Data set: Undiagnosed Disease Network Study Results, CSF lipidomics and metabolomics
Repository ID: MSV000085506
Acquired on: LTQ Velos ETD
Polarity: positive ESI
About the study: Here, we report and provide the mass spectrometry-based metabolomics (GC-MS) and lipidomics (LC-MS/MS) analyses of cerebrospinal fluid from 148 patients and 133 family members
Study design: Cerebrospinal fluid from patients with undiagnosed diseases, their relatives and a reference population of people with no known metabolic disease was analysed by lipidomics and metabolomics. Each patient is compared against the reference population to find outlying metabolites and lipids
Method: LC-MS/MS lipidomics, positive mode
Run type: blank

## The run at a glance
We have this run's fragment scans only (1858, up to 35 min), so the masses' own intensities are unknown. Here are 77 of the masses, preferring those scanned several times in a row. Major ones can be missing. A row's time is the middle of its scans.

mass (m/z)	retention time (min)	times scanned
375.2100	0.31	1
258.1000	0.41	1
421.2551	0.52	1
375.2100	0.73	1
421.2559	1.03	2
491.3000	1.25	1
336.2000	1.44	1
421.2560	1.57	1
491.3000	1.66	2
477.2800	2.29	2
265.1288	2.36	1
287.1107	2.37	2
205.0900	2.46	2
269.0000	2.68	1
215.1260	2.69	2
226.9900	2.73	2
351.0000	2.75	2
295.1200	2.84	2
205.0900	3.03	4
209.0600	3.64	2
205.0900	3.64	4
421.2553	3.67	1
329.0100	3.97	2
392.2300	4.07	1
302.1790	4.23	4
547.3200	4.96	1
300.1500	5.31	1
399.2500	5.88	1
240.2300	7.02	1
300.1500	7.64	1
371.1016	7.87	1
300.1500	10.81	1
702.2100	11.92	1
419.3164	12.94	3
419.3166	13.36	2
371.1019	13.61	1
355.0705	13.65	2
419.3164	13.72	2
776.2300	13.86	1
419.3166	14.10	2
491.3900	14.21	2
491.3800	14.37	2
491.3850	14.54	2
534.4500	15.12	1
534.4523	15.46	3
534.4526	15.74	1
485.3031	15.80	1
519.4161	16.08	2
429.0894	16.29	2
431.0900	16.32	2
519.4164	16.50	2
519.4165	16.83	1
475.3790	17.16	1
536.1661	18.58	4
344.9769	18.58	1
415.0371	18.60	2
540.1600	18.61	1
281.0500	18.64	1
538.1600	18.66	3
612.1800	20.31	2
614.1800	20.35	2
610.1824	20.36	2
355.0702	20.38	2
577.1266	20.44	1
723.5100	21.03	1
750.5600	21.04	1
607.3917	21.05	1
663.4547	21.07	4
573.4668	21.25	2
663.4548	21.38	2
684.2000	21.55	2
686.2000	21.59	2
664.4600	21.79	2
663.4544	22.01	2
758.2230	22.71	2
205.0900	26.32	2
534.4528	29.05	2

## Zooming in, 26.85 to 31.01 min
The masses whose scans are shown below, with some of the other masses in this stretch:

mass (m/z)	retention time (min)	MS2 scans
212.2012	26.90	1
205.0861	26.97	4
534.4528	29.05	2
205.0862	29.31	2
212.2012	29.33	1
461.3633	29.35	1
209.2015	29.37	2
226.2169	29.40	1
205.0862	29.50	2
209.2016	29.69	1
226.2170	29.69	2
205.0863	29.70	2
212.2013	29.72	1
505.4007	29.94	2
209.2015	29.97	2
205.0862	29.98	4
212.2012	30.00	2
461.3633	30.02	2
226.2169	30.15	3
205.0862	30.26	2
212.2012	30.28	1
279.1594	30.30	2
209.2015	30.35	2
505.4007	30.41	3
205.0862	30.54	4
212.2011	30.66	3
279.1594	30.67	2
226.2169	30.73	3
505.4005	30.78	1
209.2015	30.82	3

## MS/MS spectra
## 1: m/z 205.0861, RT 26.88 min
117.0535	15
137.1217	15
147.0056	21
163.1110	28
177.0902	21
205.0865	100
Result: Tentative composition C12H13O3+. This scan alone may not settle the call.

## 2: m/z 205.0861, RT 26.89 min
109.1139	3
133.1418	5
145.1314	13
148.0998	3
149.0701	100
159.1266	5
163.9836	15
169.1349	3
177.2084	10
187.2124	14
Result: Tentative composition C12H13O3+. This scan alone may not settle the call. Some main peaks are unassigned, so the spectrum may be mixed.

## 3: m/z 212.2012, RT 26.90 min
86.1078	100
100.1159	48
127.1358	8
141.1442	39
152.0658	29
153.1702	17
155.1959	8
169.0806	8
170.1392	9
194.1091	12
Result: Tentative composition C13H26NO+.

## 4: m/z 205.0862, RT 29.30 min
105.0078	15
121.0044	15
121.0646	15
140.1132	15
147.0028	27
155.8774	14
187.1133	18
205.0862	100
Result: Tentative composition C12H13O3+. This scan alone may not settle the call.

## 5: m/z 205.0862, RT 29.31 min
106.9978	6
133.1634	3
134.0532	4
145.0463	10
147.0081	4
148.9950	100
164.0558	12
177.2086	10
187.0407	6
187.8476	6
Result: Tentative composition C12H13O3+. This scan alone may not settle the call. Some main peaks are unassigned, so the spectrum may be mixed.

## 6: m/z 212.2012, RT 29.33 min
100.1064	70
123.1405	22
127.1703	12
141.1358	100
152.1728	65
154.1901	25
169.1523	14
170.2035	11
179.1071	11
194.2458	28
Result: Tentative composition C13H26NO+. This scan alone may not settle the call. Some main peaks are unassigned, so the spectrum may be mixed.

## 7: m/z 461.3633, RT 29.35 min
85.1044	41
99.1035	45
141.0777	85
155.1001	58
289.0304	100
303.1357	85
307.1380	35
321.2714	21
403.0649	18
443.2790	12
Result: Tentative composition C29H49O4+. This ion alone may not settle the call. Some main peaks are unassigned, so the spectrum may be mixed.

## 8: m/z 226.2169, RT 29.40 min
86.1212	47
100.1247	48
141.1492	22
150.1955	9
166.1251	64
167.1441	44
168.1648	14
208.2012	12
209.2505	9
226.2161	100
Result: Tentative composition C14H28NO+. This scan alone may not settle the call.

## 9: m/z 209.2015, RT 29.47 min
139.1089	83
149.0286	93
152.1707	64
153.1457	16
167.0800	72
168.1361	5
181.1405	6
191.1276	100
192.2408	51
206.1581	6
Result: Tentative composition C13H25N2+. This scan alone may not settle the call.

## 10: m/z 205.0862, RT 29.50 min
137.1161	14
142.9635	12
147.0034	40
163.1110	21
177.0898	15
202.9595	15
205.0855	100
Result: Tentative composition C12H13O3+. This scan alone may not settle the call.

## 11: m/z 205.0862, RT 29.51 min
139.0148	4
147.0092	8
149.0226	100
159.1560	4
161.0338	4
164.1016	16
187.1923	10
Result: C12H13O3+; most likely C12H12O3 as [M+H]+. No structure assigned. (p = 0.85).
Annotated peaks:
- 149.0226: C8H5O3+ loss of C4H8

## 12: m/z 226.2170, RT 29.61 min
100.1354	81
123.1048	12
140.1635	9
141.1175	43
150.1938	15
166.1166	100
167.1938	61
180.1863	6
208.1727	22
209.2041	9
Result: Tentative composition C14H28NO+. This scan alone may not settle the call. Some main peaks are unassigned, so the spectrum may be mixed.

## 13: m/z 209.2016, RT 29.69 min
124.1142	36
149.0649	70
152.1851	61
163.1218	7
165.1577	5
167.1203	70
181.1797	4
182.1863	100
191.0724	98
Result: Composition C13H25N2+; not identified further. This scan alone may not settle the call.

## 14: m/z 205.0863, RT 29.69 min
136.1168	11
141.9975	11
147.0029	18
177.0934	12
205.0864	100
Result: Composition C12H13O3+; not identified further. This scan alone may not settle the call.

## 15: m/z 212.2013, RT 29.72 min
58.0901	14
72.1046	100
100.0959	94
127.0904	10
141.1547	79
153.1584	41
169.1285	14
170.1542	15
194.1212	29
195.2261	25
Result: Tentative composition C13H26NO+. This scan alone may not settle the call. Some main peaks are unassigned, so the spectrum may be mixed.

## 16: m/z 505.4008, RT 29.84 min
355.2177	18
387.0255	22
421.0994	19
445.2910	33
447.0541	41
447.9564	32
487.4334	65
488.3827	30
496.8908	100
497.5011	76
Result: Tentative composition C30H53N2O4+. This scan alone may not settle the call. Some main peaks are unassigned, so the spectrum may be mixed.

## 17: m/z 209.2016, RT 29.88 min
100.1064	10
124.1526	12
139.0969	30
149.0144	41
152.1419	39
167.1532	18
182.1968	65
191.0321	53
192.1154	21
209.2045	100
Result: Composition C13H25N2+; not identified further. This scan alone may not settle the call.

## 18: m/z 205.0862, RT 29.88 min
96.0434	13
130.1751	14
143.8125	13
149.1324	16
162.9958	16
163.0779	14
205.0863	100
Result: Tentative composition C12H13O3+. This scan alone may not settle the call.

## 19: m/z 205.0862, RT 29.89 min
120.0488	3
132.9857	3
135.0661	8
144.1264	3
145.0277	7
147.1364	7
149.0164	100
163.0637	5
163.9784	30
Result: Tentative composition C12H13O3+. This scan alone may not settle the call. Some main peaks are unassigned, so the spectrum may be mixed.

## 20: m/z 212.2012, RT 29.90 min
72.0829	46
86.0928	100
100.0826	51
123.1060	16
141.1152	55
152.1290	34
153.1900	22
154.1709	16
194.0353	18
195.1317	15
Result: Tentative composition C13H26NO+. Some main peaks are unassigned, so the spectrum may be mixed.

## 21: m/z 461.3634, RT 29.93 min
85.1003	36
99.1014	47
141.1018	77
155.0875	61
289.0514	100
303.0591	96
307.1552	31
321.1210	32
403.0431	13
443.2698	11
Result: Tentative composition C29H49O4+. This ion alone may not settle the call. Some main peaks are unassigned, so the spectrum may be mixed.

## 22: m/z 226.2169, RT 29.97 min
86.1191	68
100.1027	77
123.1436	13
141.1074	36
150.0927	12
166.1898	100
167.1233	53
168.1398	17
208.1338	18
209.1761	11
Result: By mass alone: 168.1398 C10H18NO+.

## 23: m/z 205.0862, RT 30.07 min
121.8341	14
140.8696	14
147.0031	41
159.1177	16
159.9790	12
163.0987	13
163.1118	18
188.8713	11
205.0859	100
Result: Tentative composition C12H13O3+. This scan alone may not settle the call.

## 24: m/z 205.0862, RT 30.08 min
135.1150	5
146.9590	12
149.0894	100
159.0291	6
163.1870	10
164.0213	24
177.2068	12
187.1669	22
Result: Tentative composition C12H13O3+. This scan alone may not settle the call. Some main peaks are unassigned, so the spectrum may be mixed.

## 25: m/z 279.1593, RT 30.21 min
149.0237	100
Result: C16H23O4+; most likely C16H22O4 as [M+H]+. No structure assigned. (p = 0.77). Likely class: Benzene and substituted derivatives. This scan alone may not settle the call.
Annotated peaks:
- 149.0237: C8H5O3+
Possible structures for C16H22O4 [M+H]+ (probability):
- Dibutyl phthalate, CCCCOC(=O)c1ccccc1C(=O)OCCCC (0.27)
- Diisobutyl phthalate, CC(C)COC(=O)c1ccccc1C(=O)OCC(C)C (0.06)
- Octyl hydrogen phthalate, CCCCCCCCOC(=O)c1ccccc1C(=O)O (0.06)
- not listed (0.61)

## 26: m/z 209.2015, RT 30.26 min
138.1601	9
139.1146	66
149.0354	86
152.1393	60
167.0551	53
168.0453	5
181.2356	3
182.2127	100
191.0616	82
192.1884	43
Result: Likely siloxane background ion. This scan alone may not settle the call. (p = 0.92)

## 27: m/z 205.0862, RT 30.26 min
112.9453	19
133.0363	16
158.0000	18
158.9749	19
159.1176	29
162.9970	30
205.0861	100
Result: Composition C12H13O3+; not identified further. This scan alone may not settle the call.

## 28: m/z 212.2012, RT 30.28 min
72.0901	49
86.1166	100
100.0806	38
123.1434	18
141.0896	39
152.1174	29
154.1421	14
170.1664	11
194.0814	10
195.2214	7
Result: Tentative composition C13H26NO+. Some main peaks are unassigned, so the spectrum may be mixed.

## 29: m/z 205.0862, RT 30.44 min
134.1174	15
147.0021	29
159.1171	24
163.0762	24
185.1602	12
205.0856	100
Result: Tentative composition C12H13O3+. This scan alone may not settle the call.

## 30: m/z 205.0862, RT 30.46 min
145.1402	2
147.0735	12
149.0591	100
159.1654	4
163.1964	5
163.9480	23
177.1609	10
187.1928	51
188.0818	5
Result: Tentative composition C12H13O3+. (p = 0.55).
Annotated peaks:
- 149.0591: C9H9O2+ loss of C3H4O

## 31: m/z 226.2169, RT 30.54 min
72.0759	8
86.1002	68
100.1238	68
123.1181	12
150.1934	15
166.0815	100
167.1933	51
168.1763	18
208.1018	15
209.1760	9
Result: Tentative composition C14H28NO+. This scan alone may not settle the call.

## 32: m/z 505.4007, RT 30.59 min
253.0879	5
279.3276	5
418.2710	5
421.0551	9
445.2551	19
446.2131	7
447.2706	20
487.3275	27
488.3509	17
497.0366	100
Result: Tentative composition C30H53N2O4+. This scan alone may not settle the call. Some main peaks are unassigned, so the spectrum may be mixed.

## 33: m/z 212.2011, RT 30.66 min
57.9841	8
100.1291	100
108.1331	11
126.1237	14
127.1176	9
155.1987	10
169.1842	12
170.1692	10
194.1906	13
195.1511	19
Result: Tentative composition C13H26NO+. This scan alone may not settle the call.

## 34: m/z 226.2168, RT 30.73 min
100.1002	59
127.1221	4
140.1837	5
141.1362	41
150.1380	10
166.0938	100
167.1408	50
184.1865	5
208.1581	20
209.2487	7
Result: Tentative composition C14H28NO+. This scan alone may not settle the call. Some main peaks are unassigned, so the spectrum may be mixed.

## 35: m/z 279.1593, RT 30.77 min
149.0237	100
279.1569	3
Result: C16H23O4+; most likely C16H22O4 as [M+H]+. No structure assigned. (p = 0.83). Likely class: Benzene and substituted derivatives.
Annotated peaks:
- 279.1569: precursor
- 149.0237: C8H5O3+
Possible structures for C16H22O4 [M+H]+ (probability):
- Octyl hydrogen phthalate, CCCCCCCCOC(=O)c1ccccc1C(=O)O (0.25)
- Diisobutyl phthalate, CC(C)COC(=O)c1ccccc1C(=O)OCC(C)C (0.05)
- Dibutyl phthalate, CCCCOC(=O)c1ccccc1C(=O)OCCCC (0.05)
- not listed (0.65)

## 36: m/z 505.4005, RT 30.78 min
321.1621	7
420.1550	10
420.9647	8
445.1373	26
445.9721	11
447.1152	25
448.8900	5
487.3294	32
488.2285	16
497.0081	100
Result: Tentative composition C30H53N2O4+. This scan alone may not settle the call. Some main peaks are unassigned, so the spectrum may be mixed.

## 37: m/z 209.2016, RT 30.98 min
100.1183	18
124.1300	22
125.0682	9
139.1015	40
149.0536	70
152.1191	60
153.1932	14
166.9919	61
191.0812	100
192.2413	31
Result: Likely siloxane background ion. This scan alone may not settle the call. (p = 0.93)

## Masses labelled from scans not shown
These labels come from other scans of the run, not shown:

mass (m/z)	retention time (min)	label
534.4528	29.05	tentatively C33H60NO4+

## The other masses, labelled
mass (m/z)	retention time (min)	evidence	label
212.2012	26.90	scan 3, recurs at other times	tentatively C13H26NO+ (perhaps background, or a peak's tail)
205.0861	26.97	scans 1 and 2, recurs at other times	tentatively C12H13O3+ (perhaps background, or a peak's tail)
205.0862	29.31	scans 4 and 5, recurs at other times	tentatively C12H13O3+ (perhaps background, or a peak's tail)
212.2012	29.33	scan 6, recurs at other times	tentatively C13H26NO+ (the spectrum may be mixed) (perhaps background, or a peak's tail)
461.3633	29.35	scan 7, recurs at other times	tentatively C29H49O4+ (the spectrum may be mixed) (perhaps background, or a peak's tail)
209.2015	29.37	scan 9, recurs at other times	tentatively C13H25N2+ (perhaps background, or a peak's tail)
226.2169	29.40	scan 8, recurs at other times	tentatively C14H28NO+ (perhaps background, or a peak's tail)
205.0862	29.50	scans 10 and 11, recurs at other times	probably C12H12O3 [M+H]+ (perhaps background, or a peak's tail)
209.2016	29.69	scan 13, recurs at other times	probably C13H25N2+ (perhaps background, or a peak's tail)
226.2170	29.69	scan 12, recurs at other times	tentatively C14H28NO+ (the spectrum may be mixed) (perhaps background, or a peak's tail)
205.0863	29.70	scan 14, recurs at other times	probably C12H13O3+ (perhaps background, or a peak's tail)
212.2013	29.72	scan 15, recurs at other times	tentatively C13H26NO+ (the spectrum may be mixed) (perhaps background, or a peak's tail)
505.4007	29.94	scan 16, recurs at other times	tentatively C30H53N2O4+ (the spectrum may be mixed) (perhaps background, or a peak's tail)
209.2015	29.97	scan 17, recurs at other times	probably C13H25N2+ (perhaps background, or a peak's tail)
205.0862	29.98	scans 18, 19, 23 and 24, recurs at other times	tentatively C12H13O3+ (perhaps background, or a peak's tail)
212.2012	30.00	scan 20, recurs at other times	tentatively C13H26NO+ (the spectrum may be mixed) (perhaps background, or a peak's tail)
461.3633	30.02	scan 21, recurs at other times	tentatively C29H49O4+ (the spectrum may be mixed) (perhaps background, or a peak's tail)
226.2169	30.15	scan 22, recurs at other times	unknown (perhaps background, or a peak's tail)
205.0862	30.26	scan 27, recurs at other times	probably C12H13O3+ (perhaps background, or a peak's tail)
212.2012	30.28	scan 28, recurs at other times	tentatively C13H26NO+ (the spectrum may be mixed) (perhaps background, or a peak's tail)
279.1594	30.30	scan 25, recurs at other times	probably C16H22O4 [M+H]+ (perhaps background, or a peak's tail)
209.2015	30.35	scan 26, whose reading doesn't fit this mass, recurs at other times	unknown (perhaps background, or a peak's tail)
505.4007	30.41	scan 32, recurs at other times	tentatively C30H53N2O4+ (the spectrum may be mixed) (perhaps background, or a peak's tail)
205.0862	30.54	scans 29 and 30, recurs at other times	tentatively C12H13O3+ (perhaps background, or a peak's tail)
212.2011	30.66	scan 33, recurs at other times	tentatively C13H26NO+ (perhaps background, or a peak's tail)
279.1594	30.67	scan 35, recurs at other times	probably C16H22O4 [M+H]+ (perhaps background, or a peak's tail)
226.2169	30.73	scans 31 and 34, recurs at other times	tentatively C14H28NO+ (perhaps background, or a peak's tail)
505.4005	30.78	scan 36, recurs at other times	tentatively C30H53N2O4+ (the spectrum may be mixed) (perhaps background, or a peak's tail)
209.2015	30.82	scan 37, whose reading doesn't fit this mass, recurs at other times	unknown (perhaps background, or a peak's tail)